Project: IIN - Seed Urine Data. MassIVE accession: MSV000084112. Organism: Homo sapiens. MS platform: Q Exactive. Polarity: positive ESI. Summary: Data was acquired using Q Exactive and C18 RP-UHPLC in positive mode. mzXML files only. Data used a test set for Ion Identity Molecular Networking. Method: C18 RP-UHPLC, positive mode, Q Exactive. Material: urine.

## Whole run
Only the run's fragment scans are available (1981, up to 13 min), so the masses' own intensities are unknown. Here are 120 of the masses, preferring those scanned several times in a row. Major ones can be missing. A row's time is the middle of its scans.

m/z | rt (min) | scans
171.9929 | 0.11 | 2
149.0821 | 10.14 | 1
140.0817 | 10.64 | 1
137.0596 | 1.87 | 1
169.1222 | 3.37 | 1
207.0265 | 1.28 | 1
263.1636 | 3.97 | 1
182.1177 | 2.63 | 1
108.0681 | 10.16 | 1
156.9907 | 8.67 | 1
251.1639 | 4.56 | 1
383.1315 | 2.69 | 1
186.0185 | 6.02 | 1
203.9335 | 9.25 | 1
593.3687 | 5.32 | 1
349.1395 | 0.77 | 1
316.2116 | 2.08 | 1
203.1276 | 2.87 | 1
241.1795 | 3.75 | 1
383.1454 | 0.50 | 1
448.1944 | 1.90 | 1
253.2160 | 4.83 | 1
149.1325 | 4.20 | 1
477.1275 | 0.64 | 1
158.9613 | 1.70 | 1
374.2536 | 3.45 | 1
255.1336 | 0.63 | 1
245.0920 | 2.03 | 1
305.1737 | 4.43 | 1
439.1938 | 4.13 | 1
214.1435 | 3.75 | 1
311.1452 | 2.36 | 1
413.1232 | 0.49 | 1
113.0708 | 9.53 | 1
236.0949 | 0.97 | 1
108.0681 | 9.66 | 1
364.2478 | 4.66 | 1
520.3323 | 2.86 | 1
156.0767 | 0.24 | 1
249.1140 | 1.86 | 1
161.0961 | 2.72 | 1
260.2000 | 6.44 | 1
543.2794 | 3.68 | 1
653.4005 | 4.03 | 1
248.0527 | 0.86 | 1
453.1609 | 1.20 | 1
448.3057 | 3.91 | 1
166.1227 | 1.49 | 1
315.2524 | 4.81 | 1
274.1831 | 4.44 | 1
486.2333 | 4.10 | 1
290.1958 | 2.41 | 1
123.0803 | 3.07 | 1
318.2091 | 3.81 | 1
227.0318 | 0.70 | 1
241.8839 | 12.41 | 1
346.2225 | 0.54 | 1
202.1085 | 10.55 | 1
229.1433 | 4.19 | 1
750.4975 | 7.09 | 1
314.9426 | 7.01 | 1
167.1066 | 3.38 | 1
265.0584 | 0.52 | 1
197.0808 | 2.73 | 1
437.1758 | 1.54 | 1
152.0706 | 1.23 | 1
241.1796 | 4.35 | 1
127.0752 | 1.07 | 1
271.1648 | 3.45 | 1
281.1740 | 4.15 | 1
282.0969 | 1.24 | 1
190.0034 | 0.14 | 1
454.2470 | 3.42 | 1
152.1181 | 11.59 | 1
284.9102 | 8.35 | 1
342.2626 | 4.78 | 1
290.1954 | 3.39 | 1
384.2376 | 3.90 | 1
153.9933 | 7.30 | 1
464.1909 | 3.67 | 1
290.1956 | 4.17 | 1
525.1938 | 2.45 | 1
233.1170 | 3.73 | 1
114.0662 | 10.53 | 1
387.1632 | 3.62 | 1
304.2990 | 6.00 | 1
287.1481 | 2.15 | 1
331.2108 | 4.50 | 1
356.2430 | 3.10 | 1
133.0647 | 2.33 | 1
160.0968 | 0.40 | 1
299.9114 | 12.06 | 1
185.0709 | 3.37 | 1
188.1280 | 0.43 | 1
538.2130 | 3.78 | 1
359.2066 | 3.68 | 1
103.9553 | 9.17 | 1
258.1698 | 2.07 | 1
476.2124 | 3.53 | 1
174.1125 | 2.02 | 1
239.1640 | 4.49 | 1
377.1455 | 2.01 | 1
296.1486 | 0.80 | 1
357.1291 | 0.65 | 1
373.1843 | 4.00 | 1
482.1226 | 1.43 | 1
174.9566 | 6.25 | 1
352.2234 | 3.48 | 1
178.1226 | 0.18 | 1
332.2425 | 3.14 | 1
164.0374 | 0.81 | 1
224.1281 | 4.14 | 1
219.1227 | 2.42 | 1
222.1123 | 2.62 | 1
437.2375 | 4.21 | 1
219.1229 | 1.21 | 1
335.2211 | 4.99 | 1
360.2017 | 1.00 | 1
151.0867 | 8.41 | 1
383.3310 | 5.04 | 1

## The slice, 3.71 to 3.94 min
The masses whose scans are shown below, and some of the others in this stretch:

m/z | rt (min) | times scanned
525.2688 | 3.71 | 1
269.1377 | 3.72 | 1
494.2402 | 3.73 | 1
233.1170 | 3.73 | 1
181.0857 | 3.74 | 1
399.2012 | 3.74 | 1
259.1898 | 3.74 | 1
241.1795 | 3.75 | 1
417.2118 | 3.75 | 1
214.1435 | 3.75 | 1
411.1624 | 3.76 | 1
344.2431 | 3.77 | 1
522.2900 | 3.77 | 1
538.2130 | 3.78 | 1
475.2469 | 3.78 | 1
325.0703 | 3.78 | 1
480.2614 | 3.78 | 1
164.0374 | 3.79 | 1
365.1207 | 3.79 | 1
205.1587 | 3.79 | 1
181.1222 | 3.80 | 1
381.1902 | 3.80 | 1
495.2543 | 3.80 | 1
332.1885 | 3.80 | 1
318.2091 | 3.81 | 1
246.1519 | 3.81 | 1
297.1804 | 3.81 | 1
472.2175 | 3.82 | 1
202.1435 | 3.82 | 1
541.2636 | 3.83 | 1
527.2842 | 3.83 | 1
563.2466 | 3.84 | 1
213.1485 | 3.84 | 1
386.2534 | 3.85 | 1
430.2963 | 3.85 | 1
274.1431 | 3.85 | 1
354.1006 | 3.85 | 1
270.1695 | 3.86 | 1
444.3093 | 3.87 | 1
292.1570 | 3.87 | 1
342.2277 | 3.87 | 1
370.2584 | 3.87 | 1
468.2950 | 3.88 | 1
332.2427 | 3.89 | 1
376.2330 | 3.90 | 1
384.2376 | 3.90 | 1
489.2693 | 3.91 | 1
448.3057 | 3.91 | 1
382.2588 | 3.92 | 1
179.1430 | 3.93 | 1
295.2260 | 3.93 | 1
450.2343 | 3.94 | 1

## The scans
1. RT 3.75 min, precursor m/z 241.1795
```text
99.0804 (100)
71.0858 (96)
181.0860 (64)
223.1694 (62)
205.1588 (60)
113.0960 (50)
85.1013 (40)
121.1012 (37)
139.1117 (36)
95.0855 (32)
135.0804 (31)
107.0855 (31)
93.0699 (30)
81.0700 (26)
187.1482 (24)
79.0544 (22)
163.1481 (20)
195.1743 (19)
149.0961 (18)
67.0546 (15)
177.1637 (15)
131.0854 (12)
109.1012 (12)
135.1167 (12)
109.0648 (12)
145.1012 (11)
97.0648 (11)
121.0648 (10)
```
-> Tentatively the lipid FA 14:2;O (C14H24O3, [M+H]+).
Peak assignments: m/z 67.0546 C5H7+ loss of C9H18O3; m/z 71.0858 C5H11+ loss of C9H14O3; m/z 79.0544 C6H7+ loss of C8H18O3; m/z 81.0700 C6H9+ loss of C8H16O3; m/z 85.1013 C6H13+ loss of C8H12O3; m/z 93.0699 C7H9+ loss of C7H16O3; m/z 95.0855 C7H11+ loss of C7H14O3; m/z 97.0648 C6H9O+ loss of C8H16O2; m/z 99.0804 C6H11O+ loss of C8H14O2; m/z 107.0855 C8H11+ loss of C6H14O3; m/z 109.0648 C7H9O+ loss of C7H16O2; m/z 109.1012 C8H13+ loss of C6H12O3; m/z 113.0960 C7H13O+ loss of C7H12O2; m/z 121.0648 C8H9O+; m/z 121.1012 C9H13+ loss of C5H12O3; m/z 131.0854 C10H11+; m/z 135.1167 C10H15+ loss of C4H10O3; m/z 139.1117 C9H15O+ loss of C5H10O2; m/z 145.1012 C11H13+; m/z 163.1481 C12H19+ loss of C2H6O3; m/z 177.1637 C13H21+ loss of CH2O2 + H2O; m/z 187.1482 C14H19+ loss of 3 H2O; m/z 195.1743 C13H23O+ loss of CH2O2; m/z 205.1588 C14H21O+ loss of 2 H2O; m/z 223.1694 C14H23O2+ loss of H2O

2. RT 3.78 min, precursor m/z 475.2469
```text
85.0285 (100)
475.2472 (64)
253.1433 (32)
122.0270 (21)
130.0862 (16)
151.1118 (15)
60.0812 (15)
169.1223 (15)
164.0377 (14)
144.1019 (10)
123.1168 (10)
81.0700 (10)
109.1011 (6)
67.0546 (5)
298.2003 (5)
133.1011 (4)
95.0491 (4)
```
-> Ion C22H39N2O7S+, likely [M+H]+ of C22H38N2O7S; structure open.
Chance of each structure for C22H38N2O7S [M+H]+: CCCCCC=CC(CC(=O)OC(CC(=O)[O-])C[N+](C)(C)C)SCC(NC(C)=O)C(=O)O (in silico), p=0.15; something else, p=0.85
Peak assignments: m/z 60.0812 C3H10N+; m/z 67.0546 C5H7+; m/z 81.0700 C6H9+; m/z 85.0285 C4H5O2+; m/z 95.0491 C6H7O+; m/z 109.1011 C8H13+; m/z 122.0270 C3H8NO2S+; m/z 123.1168 C9H15+; m/z 130.0862 C6H12NO2+; m/z 133.1011 C10H13+; m/z 144.1019 C7H14NO2+; m/z 151.1118 C10H15O+; m/z 164.0377 C5H10NO3S+; m/z 169.1223 C10H17O2+; m/z 253.1433 C14H21O4+; m/z 298.2003 C16H28NO4+ loss of C6H11NO3S; m/z 475.2472 precursor

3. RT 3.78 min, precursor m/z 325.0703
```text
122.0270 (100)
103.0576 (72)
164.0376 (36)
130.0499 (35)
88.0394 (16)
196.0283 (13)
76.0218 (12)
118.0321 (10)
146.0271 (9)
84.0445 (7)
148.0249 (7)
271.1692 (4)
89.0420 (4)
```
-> [M+H]+ of C11H20N2O3S3; best candidate, uncertain: CSCCCCNC(=S)SCC(NC(C)=O)C(=O)O.
Chance of each structure for C11H20N2O3S3 [M+H]+: CSCCCCNC(=S)SCC(NC(C)=O)C(=O)O, p=0.64; something else, p=0.36
Peak assignments: m/z 76.0218 C2H6NS+; m/z 84.0445 C4H6NO+; m/z 88.0394 C3H6NO2+; m/z 103.0576 C5H11S+; m/z 118.0321 C4H8NOS+; m/z 122.0270 C3H8NO2S+; m/z 130.0499 C5H8NO3+ loss of C6H13NS3; m/z 146.0271 C5H8NO2S+ loss of C6H13NOS2; m/z 148.0249 C5H10NS2+ loss of C6H11NO3S; m/z 164.0376 C5H10NO3S+ loss of C6H11NS2; m/z 196.0283 C6H14NS3+ loss of C5H7NO3

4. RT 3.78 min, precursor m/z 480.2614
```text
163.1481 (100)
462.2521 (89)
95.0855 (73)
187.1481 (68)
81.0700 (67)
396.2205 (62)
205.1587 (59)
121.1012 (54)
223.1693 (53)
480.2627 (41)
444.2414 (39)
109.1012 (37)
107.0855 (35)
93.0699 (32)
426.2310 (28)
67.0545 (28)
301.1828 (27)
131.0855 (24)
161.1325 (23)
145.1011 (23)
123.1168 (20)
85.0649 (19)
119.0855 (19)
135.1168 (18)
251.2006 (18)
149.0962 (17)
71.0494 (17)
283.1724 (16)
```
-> Formula candidates: C22H42NO8S+ 0.22. Losses from the precursor: H2O to 462.2521, 2 H2O to 444.2414, 3 H2O to 426.2310. Fragments with one fitting formula: 163.1481 C12H19+, 161.1325 C12H17+, 149.0962 C10H13O+, 145.1011 C11H13+, 135.1168 C10H15+, 131.0855 C10H11+, 123.1168 C9H15+, 121.1012 C9H13+, 119.0855 C9H11+, 109.1012 C8H13+, 107.0855 C8H11+, 95.0855 C7H11+, 93.0699 C7H9+, 85.0649 C5H9O+, 81.0700 C6H9+, 71.0494 C4H7O+, 67.0545 C5H7+.

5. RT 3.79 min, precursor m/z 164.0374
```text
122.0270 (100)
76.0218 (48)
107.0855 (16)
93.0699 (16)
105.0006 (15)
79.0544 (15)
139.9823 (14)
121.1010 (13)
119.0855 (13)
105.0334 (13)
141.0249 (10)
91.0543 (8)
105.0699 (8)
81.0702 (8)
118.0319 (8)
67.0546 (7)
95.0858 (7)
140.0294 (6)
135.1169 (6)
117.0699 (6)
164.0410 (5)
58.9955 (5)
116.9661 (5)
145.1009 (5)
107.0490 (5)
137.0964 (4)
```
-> Ion C5H10NO3S+, likely [M+H]+ of C5H9NO3S; structure open. This scan alone may not settle the call.
Chance of each structure for C5H9NO3S [M+H]+: N-acetyl-l-cysteine, CC(=O)NC(CS)C(=O)O, p=0.16; something else, p=0.84
Peak assignments: m/z 58.9955 C2H3S+ loss of C3H7NO3; m/z 67.0546 C5H7+ loss of H3NO3S; m/z 76.0218 C2H6NS+ loss of C3H4O3; m/z 105.0006 C3H5O2S+ loss of C2H5NO; m/z 118.0319 C4H8NOS+ loss of CH2O2; m/z 122.0270 C3H8NO2S+ loss of C2H2O

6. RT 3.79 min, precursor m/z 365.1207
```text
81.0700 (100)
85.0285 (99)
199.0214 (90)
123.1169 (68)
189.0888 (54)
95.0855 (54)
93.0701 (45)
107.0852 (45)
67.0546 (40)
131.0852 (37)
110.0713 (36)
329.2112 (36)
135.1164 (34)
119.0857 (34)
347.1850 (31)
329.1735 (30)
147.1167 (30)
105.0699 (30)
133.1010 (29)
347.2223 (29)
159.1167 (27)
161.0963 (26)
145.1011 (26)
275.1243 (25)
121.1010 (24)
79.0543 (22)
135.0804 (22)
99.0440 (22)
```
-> Ion C16H22NaO8+, likely [M+Na]+ of C16H22O8; structure open.
Peak assignments: m/z 67.0546 C5H7+; m/z 79.0543 C6H7+; m/z 81.0700 C6H9+; m/z 85.0285 C4H5O2+; m/z 93.0701 C7H9+; m/z 95.0855 C7H11+; m/z 99.0440 C5H7O2+; m/z 105.0699 C8H9+; m/z 107.0852 C8H11+; m/z 119.0857 C9H11+; m/z 121.1010 C9H13+; m/z 123.1169 C9H15+; m/z 131.0852 C10H11+; m/z 133.1010 C10H13+; m/z 135.0804 C9H11O+; m/z 135.1164 C10H15+; m/z 145.1011 C11H13+; m/z 147.1167 C11H15+; m/z 159.1167 C12H15+; m/z 161.0963 C11H13O+; m/z 189.0888 C10H14NaO2+ loss of C6H8O6; m/z 199.0214 C6H8NaO6+ loss of C10H14O2; m/z 275.1243 C14H20NaO4+ loss of C2H2O4

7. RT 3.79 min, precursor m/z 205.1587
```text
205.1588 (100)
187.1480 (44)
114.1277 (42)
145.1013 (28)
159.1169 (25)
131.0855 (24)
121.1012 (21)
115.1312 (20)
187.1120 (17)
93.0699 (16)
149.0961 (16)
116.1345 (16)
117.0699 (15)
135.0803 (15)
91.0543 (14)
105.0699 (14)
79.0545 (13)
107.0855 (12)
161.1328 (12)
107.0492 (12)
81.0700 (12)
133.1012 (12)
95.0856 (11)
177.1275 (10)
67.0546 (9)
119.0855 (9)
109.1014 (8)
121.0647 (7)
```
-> Appears at about the same time as scan 1, and together they fit one molecule, C14H24O3, as [M+H]+ there and [M+H-2H2O]+ here. The ion is then C14H21O+.
Peak assignments: m/z 67.0546 C5H7+ loss of C9H14O; m/z 79.0545 C6H7+ loss of C8H14O; m/z 81.0700 C6H9+ loss of C8H12O; m/z 91.0543 C7H7+ loss of C7H14O; m/z 93.0699 C7H9+ loss of C7H12O; m/z 95.0856 C7H11+ loss of C7H10O; m/z 105.0699 C8H9+ loss of C6H12O; m/z 107.0492 C7H7O+ loss of C7H14; m/z 107.0855 C8H11+ loss of C6H10O; m/z 109.1014 C8H13+ loss of C6H8O; m/z 117.0699 C9H9+ loss of C5H12O; m/z 119.0855 C9H11+ loss of C5H10O; m/z 121.0647 C8H9O+ loss of C6H12; m/z 121.1012 C9H13+ loss of C5H8O; m/z 131.0855 C10H11+ loss of C4H10O; m/z 133.1012 C10H13+ loss of C4H8O; m/z 135.0803 C9H11O+ loss of C5H10; m/z 145.1013 C11H13+ loss of C3H8O; m/z 149.0961 C10H13O+ loss of C4H8; m/z 159.1169 C12H15+ loss of C2H6O; m/z 161.1328 C12H17+ loss of C2H4O; m/z 177.1275 C12H17O+ loss of C2H4; m/z 187.1480 C14H19+ loss of H2O; m/z 205.1588 precursor

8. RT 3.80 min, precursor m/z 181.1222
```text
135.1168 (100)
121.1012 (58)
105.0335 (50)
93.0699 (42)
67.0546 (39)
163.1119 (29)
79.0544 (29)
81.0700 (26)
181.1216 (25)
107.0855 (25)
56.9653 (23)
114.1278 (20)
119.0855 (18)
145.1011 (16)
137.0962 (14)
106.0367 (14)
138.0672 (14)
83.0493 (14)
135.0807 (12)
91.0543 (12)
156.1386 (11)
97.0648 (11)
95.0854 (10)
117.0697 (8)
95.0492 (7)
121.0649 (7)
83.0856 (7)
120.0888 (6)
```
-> Ion formula C11H17O2+; adduct and structure open.
Peak assignments: m/z 67.0546 C5H7+ loss of C6H10O2; m/z 79.0544 C6H7+ loss of C5H10O2; m/z 81.0700 C6H9+ loss of C5H8O2; m/z 83.0493 C5H7O+ loss of C6H10O; m/z 83.0856 C6H11+ loss of C5H6O2; m/z 91.0543 C7H7+ loss of C4H10O2; m/z 93.0699 C7H9+ loss of C4H8O2; m/z 95.0492 C6H7O+ loss of C5H10O; m/z 95.0854 C7H11+ loss of C4H6O2; m/z 97.0648 C6H9O+ loss of C5H8O; m/z 107.0855 C8H11+ loss of C3H6O2; m/z 117.0697 C9H9+; m/z 119.0855 C9H11+ loss of C2H6O2; m/z 121.0649 C8H9O+ loss of C3H8O; m/z 121.1012 C9H13+ loss of C2H4O2; m/z 135.0807 C9H11O+ loss of C2H6O; m/z 135.1168 C10H15+ loss of CH2O2; m/z 137.0962 C9H13O+ loss of C2H4O; m/z 138.0672 C8H10O2+•; m/z 145.1011 C11H13+ loss of 2 H2O; m/z 163.1119 C11H15O+ loss of H2O; m/z 181.1216 precursor

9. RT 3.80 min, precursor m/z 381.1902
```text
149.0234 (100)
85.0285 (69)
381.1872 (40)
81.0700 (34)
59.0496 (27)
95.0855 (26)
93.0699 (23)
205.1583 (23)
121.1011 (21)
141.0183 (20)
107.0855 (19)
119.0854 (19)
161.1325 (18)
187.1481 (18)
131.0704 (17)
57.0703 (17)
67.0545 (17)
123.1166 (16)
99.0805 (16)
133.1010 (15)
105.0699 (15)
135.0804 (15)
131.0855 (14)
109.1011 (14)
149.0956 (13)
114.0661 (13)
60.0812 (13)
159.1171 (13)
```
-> Best ion formula, uncertain: C20H29O7+. Another ion of the same compound would help confirm this.
Peak assignments: m/z 57.0703 C4H9+; m/z 59.0496 C3H7O+; m/z 67.0545 C5H7+; m/z 81.0700 C6H9+; m/z 85.0285 C4H5O2+; m/z 93.0699 C7H9+; m/z 95.0855 C7H11+; m/z 99.0805 C6H11O+; m/z 105.0699 C8H9+; m/z 107.0855 C8H11+; m/z 109.1011 C8H13+; m/z 119.0854 C9H11+; m/z 121.1011 C9H13+; m/z 123.1166 C9H15+; m/z 131.0704 C6H11O3+; m/z 131.0855 C10H11+; m/z 133.1010 C10H13+; m/z 135.0804 C9H11O+; m/z 141.0183 C6H5O4+; m/z 149.0234 C8H5O3+; m/z 149.0956 C10H13O+; m/z 159.1171 C12H15+; m/z 161.1325 C12H17+; m/z 187.1481 C14H19+ loss of C6H10O7; m/z 205.1583 C14H21O+ loss of C6H8O6; m/z 381.1872 precursor

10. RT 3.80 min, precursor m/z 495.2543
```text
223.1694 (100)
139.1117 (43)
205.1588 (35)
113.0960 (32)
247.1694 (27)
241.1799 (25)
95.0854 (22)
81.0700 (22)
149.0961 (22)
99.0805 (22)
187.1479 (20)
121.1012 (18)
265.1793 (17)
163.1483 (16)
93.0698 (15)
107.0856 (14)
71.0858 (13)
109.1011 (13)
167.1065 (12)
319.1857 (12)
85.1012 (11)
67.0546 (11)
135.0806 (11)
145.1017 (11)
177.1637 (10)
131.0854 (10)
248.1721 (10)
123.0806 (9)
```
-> Formula candidates: C21H39N2O11+ 0.55. If C21H39N2O11+: assigned product ions: 319.1857 C14H27N2O6+, 265.1793 C16H25O3+, 247.1694 C16H23O2+, 241.1799 C14H25O3+, 223.1694 C14H23O2+, 205.1588 C14H21O+, 187.1479 C14H19+, 177.1637 C13H21+, 167.1065 C10H15O2+, 163.1483 C12H19+, 149.0961 C10H13O+, 145.1017 C11H13+, 139.1117 C9H15O+, 135.0806 C9H11O+, 131.0854 C10H11+, 123.0806 C8H11O+, 121.1012 C9H13+, 113.0960 C7H13O+, 109.1011 C8H13+, 107.0856 C8H11+, 99.0805 C6H11O+, 95.0854 C7H11+, 93.0698 C7H9+, 85.1012 C6H13+, 81.0700 C6H9+, 71.0858 C5H11+, 67.0546 C5H7+.

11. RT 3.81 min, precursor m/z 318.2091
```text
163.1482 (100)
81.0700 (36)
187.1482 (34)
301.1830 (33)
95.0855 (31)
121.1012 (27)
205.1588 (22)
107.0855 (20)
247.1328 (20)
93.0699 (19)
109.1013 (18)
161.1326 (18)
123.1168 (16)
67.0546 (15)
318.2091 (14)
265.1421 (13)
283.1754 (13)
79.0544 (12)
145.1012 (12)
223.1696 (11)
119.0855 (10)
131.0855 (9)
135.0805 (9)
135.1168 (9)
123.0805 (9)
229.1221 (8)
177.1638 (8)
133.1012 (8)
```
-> Ion C16H32NO3S+, likely [M+NH4]+ of C16H28O3S; structure open.
Peak assignments: m/z 67.0546 C5H7+; m/z 79.0544 C6H7+; m/z 81.0700 C6H9+; m/z 93.0699 C7H9+; m/z 95.0855 C7H11+; m/z 107.0855 C8H11+; m/z 109.1013 C8H13+; m/z 119.0855 C9H11+; m/z 121.1012 C9H13+; m/z 123.0805 C8H11O+; m/z 123.1168 C9H15+ loss of C7H17NO3S; m/z 131.0855 C10H11+; m/z 133.1012 C10H13+; m/z 135.0805 C9H11O+; m/z 135.1168 C10H15+; m/z 145.1012 C11H13+; m/z 161.1326 C12H17+; m/z 163.1482 C12H19+; m/z 177.1638 C13H21+; m/z 187.1482 C14H19+; m/z 205.1588 C14H21O+; m/z 223.1696 C14H23O2+; m/z 301.1830 C16H29O3S+ loss of NH3; m/z 318.2091 precursor

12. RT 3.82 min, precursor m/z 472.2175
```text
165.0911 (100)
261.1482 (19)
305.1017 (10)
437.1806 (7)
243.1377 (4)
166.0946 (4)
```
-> [M+NH4]+ of C22H30O10; a weak lead is alpha-CEHC glucuronide, Cc1c(C)c2c(c(C)c1OC1OC(C(=O)O)C(O)C(O)C1O)CCC(C)(CCC(=O)O)O2 or something close to it. Likely class: Organooxygen compounds.
Chance of each structure for C22H30O10 [M+NH4]+: alpha-CEHC glucuronide, Cc1c(C)c2c(c(C)c1OC1OC(C(=O)O)C(O)C(O)C1O)CCC(C)(CCC(=O)O)O2, p=0.13; something else, p=0.87
Peak assignments: m/z 165.0911 C10H13O2+; m/z 243.1377 C16H19O2+; m/z 261.1482 C16H21O3+; m/z 437.1806 C22H29O9+ loss of H2O + NH3

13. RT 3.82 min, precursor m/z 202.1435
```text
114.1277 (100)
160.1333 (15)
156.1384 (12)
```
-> Likely N-Acetylaminooctanoic acid, CCCCCCC(NC(C)=O)C(=O)O (C10H19NO3, [M+H]+). Likely class: Carboxylic acids and derivatives.
Chance of each structure for C10H19NO3 [M+H]+: N-Acetylaminooctanoic acid, CCCCCCC(NC(C)=O)C(=O)O, p=0.73; something else, p=0.27
Peak assignments: m/z 114.1277 C7H16N+ loss of C3H4O3; m/z 156.1384 C9H18NO+ loss of CH2O2; m/z 160.1333 C8H18NO2+ loss of C2H2O

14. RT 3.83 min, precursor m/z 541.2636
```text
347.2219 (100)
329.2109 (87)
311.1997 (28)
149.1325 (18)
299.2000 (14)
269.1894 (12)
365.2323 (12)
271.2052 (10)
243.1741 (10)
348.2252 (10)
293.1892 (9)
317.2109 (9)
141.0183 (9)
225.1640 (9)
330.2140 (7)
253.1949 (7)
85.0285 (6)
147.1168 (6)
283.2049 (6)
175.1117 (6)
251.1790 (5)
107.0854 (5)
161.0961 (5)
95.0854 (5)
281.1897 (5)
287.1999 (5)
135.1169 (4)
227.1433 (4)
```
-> [M+H]+ of C27H40O11; a weak lead is CC12CCC(OC3OC(C(=O)O)C(O)C(O)C3O)CC1CCC1C2C(=O)CC2(C)C1CCC2(O)C(=O)CO or something close to it.
Chance of each structure for C27H40O11 [M+H]+: CC12CCC(OC3OC(C(=O)O)C(O)C(O)C3O)CC1CCC1C2C(=O)CC2(C)C1CCC2(O)C(=O)CO, p=0.33; CC12CCC(O)CC1CCC1C2C(=O)CC2(C)C1CCC2(O)C(=O)COC1OC(C(=O)O)C(O)C(O)C1O, p=0.23; something else, p=0.44
Peak assignments: m/z 85.0285 C4H5O2+; m/z 95.0854 C7H11+; m/z 107.0854 C8H11+; m/z 135.1169 C10H15+; m/z 141.0183 C6H5O4+; m/z 147.1168 C11H15+; m/z 149.1325 C11H17+; m/z 161.0961 C11H13O+; m/z 175.1117 C12H15O+; m/z 225.1640 C17H21+; m/z 227.1433 C16H19O+; m/z 243.1741 C17H23O+; m/z 251.1790 C19H23+; m/z 253.1949 C19H25+; m/z 269.1894 C19H25O+; m/z 271.2052 C19H27O+; m/z 281.1897 C20H25O+; m/z 283.2049 C20H27O+; m/z 287.1999 C19H27O2+; m/z 293.1892 C21H25O+; m/z 299.2000 C20H27O2+; m/z 311.1997 C21H27O2+; m/z 317.2109 C20H29O3+; m/z 329.2109 C21H29O3+; m/z 347.2219 C21H31O4+ loss of C6H10O7; m/z 365.2323 C21H33O5+ loss of C6H8O6

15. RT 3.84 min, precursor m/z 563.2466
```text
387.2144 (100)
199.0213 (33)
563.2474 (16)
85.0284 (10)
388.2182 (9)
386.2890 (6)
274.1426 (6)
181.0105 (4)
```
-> Elutes with scan 14, and the two masses fit one molecule, C27H40O11, as [M+H]+ there and [M+Na]+ here. The ion is then C27H40NaO11+.
Chance of each structure for C27H40O11 [M+Na]+: Tetrahydroaldosterone-3-glucuronide, CC12CCC(OC3OC(C(=O)O)C(O)C(O)C3O)CC1CCC1C2C2CC3(C(O)O2)C(C(=O)CO)CCC13, p=0.16; CC12CCC(O)CC1CCC1C2C(=O)CC2(C)C1CCC2(O)C(=O)COC1OC(C(=O)O)C(O)C(O)C1O, p=0.12; something else, p=0.72
Peak assignments: m/z 85.0284 C4H5O2+; m/z 181.0105 C6H6NaO5+; m/z 199.0213 C6H8NaO6+; m/z 387.2144 C21H32NaO5+ loss of C6H8O6; m/z 563.2474 precursor

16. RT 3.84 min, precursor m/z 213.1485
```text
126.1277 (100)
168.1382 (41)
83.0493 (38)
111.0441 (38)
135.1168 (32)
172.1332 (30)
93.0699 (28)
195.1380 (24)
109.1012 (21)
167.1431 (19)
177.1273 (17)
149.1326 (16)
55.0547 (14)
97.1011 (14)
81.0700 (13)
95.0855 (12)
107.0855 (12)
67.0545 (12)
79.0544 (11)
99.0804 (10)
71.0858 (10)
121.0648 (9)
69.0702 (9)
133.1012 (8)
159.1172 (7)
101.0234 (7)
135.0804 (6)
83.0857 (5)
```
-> Ion C12H21O3+, likely [M+H]+ of C12H20O3; structure open.
Peak assignments: m/z 55.0547 C4H7+ loss of C8H14O3; m/z 67.0545 C5H7+ loss of C7H14O3; m/z 69.0702 C5H9+ loss of C7H12O3; m/z 71.0858 C5H11+ loss of C7H10O3; m/z 79.0544 C6H7+ loss of C6H14O3; m/z 81.0700 C6H9+ loss of C6H12O3; m/z 83.0493 C5H7O+ loss of C7H14O2; m/z 83.0857 C6H11+ loss of C6H10O3; m/z 93.0699 C7H9+ loss of C5H12O3; m/z 95.0855 C7H11+ loss of C5H10O3; m/z 97.1011 C7H13+ loss of C5H8O3; m/z 99.0804 C6H11O+ loss of C6H10O2; m/z 101.0234 C4H5O3+ loss of C8H16; m/z 107.0855 C8H11+ loss of C4H10O3; m/z 109.1012 C8H13+ loss of C4H8O3; m/z 111.0441 C6H7O2+ loss of C6H14O; m/z 133.1012 C10H13+; m/z 135.0804 C9H11O+; m/z 135.1168 C10H15+ loss of C2H6O3; m/z 149.1326 C11H17+ loss of CH2O2 + H2O; m/z 159.1172 C12H15+ loss of 3 H2O; m/z 167.1431 C11H19O+ loss of CH2O2; m/z 177.1273 C12H17O+ loss of 2 H2O; m/z 195.1380 C12H19O2+ loss of H2O

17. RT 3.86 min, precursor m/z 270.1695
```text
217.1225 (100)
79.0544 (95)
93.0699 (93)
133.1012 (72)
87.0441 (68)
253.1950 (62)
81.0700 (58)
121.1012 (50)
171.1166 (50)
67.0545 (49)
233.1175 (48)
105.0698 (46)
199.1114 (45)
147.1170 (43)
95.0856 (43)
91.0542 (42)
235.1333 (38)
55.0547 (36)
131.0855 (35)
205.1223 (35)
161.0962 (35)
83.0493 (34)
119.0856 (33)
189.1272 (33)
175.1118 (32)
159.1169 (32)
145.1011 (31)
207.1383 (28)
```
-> Best ion formula, uncertain: C14H24NO4+.
Peak assignments: m/z 55.0547 C4H7+; m/z 67.0545 C5H7+; m/z 79.0544 C6H7+ loss of C8H17NO4; m/z 81.0700 C6H9+ loss of C8H15NO4; m/z 83.0493 C5H7O+ loss of C9H17NO3; m/z 87.0441 C4H7O2+ loss of C10H17NO2; m/z 91.0542 C7H7+ loss of C7H17NO4; m/z 93.0699 C7H9+ loss of C7H15NO4; m/z 95.0856 C7H11+ loss of C7H13NO4; m/z 105.0698 C8H9+ loss of C6H15NO4; m/z 119.0856 C9H11+ loss of C5H13NO4; m/z 121.1012 C9H13+ loss of C5H11NO4; m/z 131.0855 C10H11+; m/z 133.1012 C10H13+ loss of C4H11NO4; m/z 145.1011 C11H13+; m/z 147.1170 C11H15+ loss of C3H9NO4; m/z 159.1169 C12H15+; m/z 161.0962 C11H13O+; m/z 171.1166 C13H15+; m/z 175.1118 C12H15O+; m/z 189.1272 C13H17O+; m/z 199.1114 C14H15O+; m/z 205.1223 C13H17O2+; m/z 207.1383 C13H19O2+ loss of CH5NO2; m/z 217.1225 C14H17O2+ loss of 2 H2O + NH3; m/z 235.1333 C14H19O3+ loss of H2O + NH3

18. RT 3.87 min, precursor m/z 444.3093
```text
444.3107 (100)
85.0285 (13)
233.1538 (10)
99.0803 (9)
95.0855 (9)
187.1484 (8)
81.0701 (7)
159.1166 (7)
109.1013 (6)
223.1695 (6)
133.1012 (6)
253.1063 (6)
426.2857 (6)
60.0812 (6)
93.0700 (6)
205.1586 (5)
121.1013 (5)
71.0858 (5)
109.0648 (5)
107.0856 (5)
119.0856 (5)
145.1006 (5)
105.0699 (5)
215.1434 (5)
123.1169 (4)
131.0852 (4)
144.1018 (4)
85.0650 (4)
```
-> Formula candidates: C27H42NO4+ 0.38. Fragments with one fitting formula: 159.1166 C12H15+, 145.1006 C11H13+, 144.1018 C7H14NO2+, 133.1012 C10H13+, 131.0852 C10H11+, 123.1169 C9H15+, 121.1013 C9H13+, 119.0856 C9H11+, 109.1013 C8H13+, 109.0648 C7H9O+, 107.0856 C8H11+, 105.0699 C8H9+, 99.0803 C6H11O+, 95.0855 C7H11+, 93.0700 C7H9+, 85.0650 C5H9O+, 85.0285 C4H5O2+, 81.0701 C6H9+, 71.0858 C5H11+, 60.0812 C3H10N+. Possible markers: 85.0285 (the acylcarnitine marker).

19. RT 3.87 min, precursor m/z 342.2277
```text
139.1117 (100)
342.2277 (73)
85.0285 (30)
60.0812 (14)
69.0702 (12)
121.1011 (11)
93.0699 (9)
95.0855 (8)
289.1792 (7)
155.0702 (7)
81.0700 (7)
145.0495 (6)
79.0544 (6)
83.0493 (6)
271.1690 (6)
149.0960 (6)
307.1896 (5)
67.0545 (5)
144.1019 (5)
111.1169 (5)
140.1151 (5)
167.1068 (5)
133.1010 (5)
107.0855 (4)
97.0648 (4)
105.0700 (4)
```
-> Ion formula C18H32NO5+; adduct and structure open.
Peak assignments: m/z 60.0812 C3H10N+; m/z 67.0545 C5H7+; m/z 69.0702 C5H9+; m/z 79.0544 C6H7+; m/z 81.0700 C6H9+; m/z 83.0493 C5H7O+; m/z 85.0285 C4H5O2+; m/z 93.0699 C7H9+; m/z 95.0855 C7H11+; m/z 97.0648 C6H9O+; m/z 105.0700 C8H9+; m/z 107.0855 C8H11+; m/z 111.1169 C8H15+; m/z 121.1011 C9H13+; m/z 133.1010 C10H13+; m/z 139.1117 C9H15O+; m/z 144.1019 C7H14NO2+ loss of C11H18O3; m/z 145.0495 C6H9O4+ loss of C12H23NO; m/z 149.0960 C10H13O+ loss of C8H19NO4; m/z 155.0702 C8H11O3+ loss of C10H21NO2; m/z 167.1068 C10H15O2+ loss of C8H17NO3; m/z 271.1690 C18H23O2+; m/z 289.1792 C18H25O3+ loss of 2 H2O + NH3; m/z 307.1896 C18H27O4+ loss of H2O + NH3; m/z 342.2277 precursor

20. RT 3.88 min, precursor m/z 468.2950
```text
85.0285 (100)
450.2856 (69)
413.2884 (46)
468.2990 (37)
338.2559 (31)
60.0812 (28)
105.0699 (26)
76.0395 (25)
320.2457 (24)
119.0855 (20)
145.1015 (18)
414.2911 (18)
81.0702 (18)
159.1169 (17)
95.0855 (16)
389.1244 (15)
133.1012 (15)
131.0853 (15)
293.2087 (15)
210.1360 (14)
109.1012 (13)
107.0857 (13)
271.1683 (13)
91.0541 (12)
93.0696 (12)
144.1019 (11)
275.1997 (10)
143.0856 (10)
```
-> Ion C25H42NO7+, likely [M+H]+ of C25H41NO7; structure open.
Peak assignments: m/z 60.0812 C3H10N+; m/z 76.0395 C2H6NO2+; m/z 81.0702 C6H9+; m/z 85.0285 C4H5O2+; m/z 91.0541 C7H7+; m/z 93.0696 C7H9+; m/z 95.0855 C7H11+; m/z 105.0699 C8H9+; m/z 107.0857 C8H11+; m/z 109.1012 C8H13+; m/z 119.0855 C9H11+; m/z 131.0853 C10H11+; m/z 133.1012 C10H13+; m/z 143.0856 C11H11+; m/z 144.1019 C7H14NO2+; m/z 145.1015 C11H13+; m/z 159.1169 C12H15+; m/z 275.1997 C18H27O2+ loss of C7H15NO5; m/z 413.2884 C23H41O6+ loss of C2HNO; m/z 450.2856 C25H40NO6+ loss of H2O; m/z 468.2990 precursor

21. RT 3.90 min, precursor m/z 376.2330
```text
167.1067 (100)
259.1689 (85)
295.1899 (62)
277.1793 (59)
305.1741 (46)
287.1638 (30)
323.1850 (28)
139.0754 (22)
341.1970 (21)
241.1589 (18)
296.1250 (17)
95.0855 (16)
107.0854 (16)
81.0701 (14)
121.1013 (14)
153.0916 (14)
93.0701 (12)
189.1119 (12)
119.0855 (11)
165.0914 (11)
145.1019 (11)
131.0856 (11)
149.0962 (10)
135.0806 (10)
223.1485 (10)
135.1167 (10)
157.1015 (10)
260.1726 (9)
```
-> Ion C18H34NO7+, likely [M+NH4]+ of C18H30O7; structure open.
Peak assignments: m/z 81.0701 C6H9+; m/z 93.0701 C7H9+; m/z 95.0855 C7H11+; m/z 107.0854 C8H11+; m/z 119.0855 C9H11+; m/z 121.1013 C9H13+; m/z 131.0856 C10H11+; m/z 135.0806 C9H11O+; m/z 135.1167 C10H15+; m/z 139.0754 C8H11O2+; m/z 145.1019 C11H13+; m/z 149.0962 C10H13O+; m/z 153.0916 C9H13O2+; m/z 157.1015 C12H13+; m/z 165.0914 C10H13O2+; m/z 167.1067 C10H15O2+; m/z 189.1119 C9H17O4+ loss of C9H17NO3; m/z 241.1589 C17H21O+; m/z 259.1689 C17H23O2+; m/z 277.1793 C17H25O3+; m/z 287.1638 C18H23O3+; m/z 295.1899 C17H27O4+; m/z 305.1741 C18H25O4+; m/z 323.1850 C18H27O5+ loss of 2 H2O + NH3; m/z 341.1970 C18H29O6+ loss of H2O + NH3

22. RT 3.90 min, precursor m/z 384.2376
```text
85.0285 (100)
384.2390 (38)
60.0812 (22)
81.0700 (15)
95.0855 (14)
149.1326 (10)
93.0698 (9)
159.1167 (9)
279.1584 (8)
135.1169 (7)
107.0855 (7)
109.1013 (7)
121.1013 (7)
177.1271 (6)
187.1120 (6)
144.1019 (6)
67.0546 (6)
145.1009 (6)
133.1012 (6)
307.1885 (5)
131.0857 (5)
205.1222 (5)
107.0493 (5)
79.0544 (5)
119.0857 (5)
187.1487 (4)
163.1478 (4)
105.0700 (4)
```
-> [M+H]+ of CAR 13:3;O2, C20H33NO6 (rule-based lipid annotation).
Peak assignments: m/z 60.0812 C3H10N+; m/z 67.0546 C5H7+; m/z 79.0544 C6H7+; m/z 81.0700 C6H9+; m/z 85.0285 C4H5O2+; m/z 93.0698 C7H9+; m/z 95.0855 C7H11+; m/z 105.0700 C8H9+; m/z 107.0493 C7H7O+; m/z 107.0855 C8H11+; m/z 109.1013 C8H13+; m/z 119.0857 C9H11+; m/z 121.1013 C9H13+; m/z 131.0857 C10H11+; m/z 133.1012 C10H13+; m/z 135.1169 C10H15+; m/z 144.1019 C7H14NO2+; m/z 145.1009 C11H13+; m/z 149.1326 C11H17+; m/z 159.1167 C12H15+; m/z 163.1478 C12H19+; m/z 177.1271 C12H17O+; m/z 187.1120 C13H15O+; m/z 187.1487 C14H19+ loss of C6H15NO6; m/z 205.1222 C13H17O2+ loss of C7H17NO4; m/z 279.1584 C16H23O4+ loss of C4H11NO2; m/z 384.2390 precursor

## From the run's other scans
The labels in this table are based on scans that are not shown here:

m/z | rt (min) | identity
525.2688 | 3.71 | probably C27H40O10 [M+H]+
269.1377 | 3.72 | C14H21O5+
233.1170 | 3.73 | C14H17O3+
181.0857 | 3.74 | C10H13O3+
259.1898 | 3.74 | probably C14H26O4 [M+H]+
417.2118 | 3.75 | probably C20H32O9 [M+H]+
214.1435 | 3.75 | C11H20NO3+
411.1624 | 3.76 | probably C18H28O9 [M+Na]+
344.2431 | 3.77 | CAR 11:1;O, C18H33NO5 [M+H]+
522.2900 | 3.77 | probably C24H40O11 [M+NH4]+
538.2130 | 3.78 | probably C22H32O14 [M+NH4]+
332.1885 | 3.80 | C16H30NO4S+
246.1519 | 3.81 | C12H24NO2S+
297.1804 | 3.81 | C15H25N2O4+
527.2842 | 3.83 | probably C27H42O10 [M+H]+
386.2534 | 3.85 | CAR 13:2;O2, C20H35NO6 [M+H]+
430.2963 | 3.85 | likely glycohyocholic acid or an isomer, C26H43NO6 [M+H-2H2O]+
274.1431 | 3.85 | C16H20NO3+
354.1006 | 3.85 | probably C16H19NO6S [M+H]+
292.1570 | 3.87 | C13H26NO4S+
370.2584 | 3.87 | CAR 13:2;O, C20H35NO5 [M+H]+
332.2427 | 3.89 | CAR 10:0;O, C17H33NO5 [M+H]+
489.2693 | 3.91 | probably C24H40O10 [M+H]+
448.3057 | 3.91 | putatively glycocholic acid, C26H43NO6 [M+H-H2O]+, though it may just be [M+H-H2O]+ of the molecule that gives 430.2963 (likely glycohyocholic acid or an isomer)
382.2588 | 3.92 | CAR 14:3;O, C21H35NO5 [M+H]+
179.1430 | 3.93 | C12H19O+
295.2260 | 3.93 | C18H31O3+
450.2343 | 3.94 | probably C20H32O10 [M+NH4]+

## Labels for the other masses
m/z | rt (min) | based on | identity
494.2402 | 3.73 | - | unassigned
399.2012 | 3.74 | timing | probably [M+H-H2O]+ of the molecule that gives 417.2118 (C20H32O9)
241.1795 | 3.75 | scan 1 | tentatively FA 14:2;O, C14H24O3 [M+H]+
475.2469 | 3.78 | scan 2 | probably C22H38N2O7S [M+H]+
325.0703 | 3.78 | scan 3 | tentatively CSCCCCNC(=S)SCC(NC(C)=O)C(=O)O, C11H20N2O3S3 [M+H]+
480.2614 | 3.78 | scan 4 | unassigned
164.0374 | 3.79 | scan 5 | probably C5H9NO3S [M+H]+
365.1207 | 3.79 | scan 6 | probably C16H22O8 [M+Na]+
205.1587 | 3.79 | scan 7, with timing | probably [M+H-2H2O]+ of the molecule that gives 241.1795 (tentatively FA 14:2;O)
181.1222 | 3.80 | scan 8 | C11H17O2+
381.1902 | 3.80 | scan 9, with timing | probably [M+H-2H2O]+ of the molecule that gives 417.2118 (C20H32O9)
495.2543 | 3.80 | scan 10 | unassigned
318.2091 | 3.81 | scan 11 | probably C16H28O3S [M+NH4]+
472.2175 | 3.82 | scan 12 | tentatively alpha-CEHC glucuronide or an isomer, C22H30O10 [M+NH4]+
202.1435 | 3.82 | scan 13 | likely N-Acetylaminooctanoic acid, C10H19NO3 [M+H]+
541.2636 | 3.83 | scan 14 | tentatively CC12CCC(OC3OC(C(=O)O)C(O)C(O)C3O)CC1CCC1C2C(=O)CC2(C)C1CCC2(O)C(=O)CO or an isomer, C27H40O11 [M+H]+
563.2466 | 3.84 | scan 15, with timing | probably [M+Na]+ of the molecule that gives 541.2636 (C27H40O11)
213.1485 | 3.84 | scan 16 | probably C12H20O3 [M+H]+
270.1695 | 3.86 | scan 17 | tentatively C14H24NO4+
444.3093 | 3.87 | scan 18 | unassigned
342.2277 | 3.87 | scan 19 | C18H32NO5+
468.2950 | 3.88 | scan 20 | probably C25H41NO7 [M+H]+
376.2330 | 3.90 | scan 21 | probably C18H30O7 [M+NH4]+
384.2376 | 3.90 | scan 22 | CAR 13:3;O2, C20H33NO6 [M+H]+

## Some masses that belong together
- At 3.75 min, 2 masses probably come from one molecule, tentatively FA 14:2;O (C14H24O3): 241.1795 [M+H]+ and 205.1587 [M+H-2H2O]+.
- At 3.75 min, 3 masses probably come from one molecule, C20H32O9: 417.2118 [M+H]+, 399.2012 [M+H-H2O]+ and 381.1902 [M+H-2H2O]+.
- At 3.83 min, 2 masses probably come from one molecule, tentatively CC12CCC(OC3OC(C(=O)O)C(O)C(O)C3O)CC1CCC1C2C(=O)CC2(C)C1CCC2(O)C(=O)CO or an isomer (C27H40O11): 541.2636 [M+H]+ and 563.2466 [M+Na]+.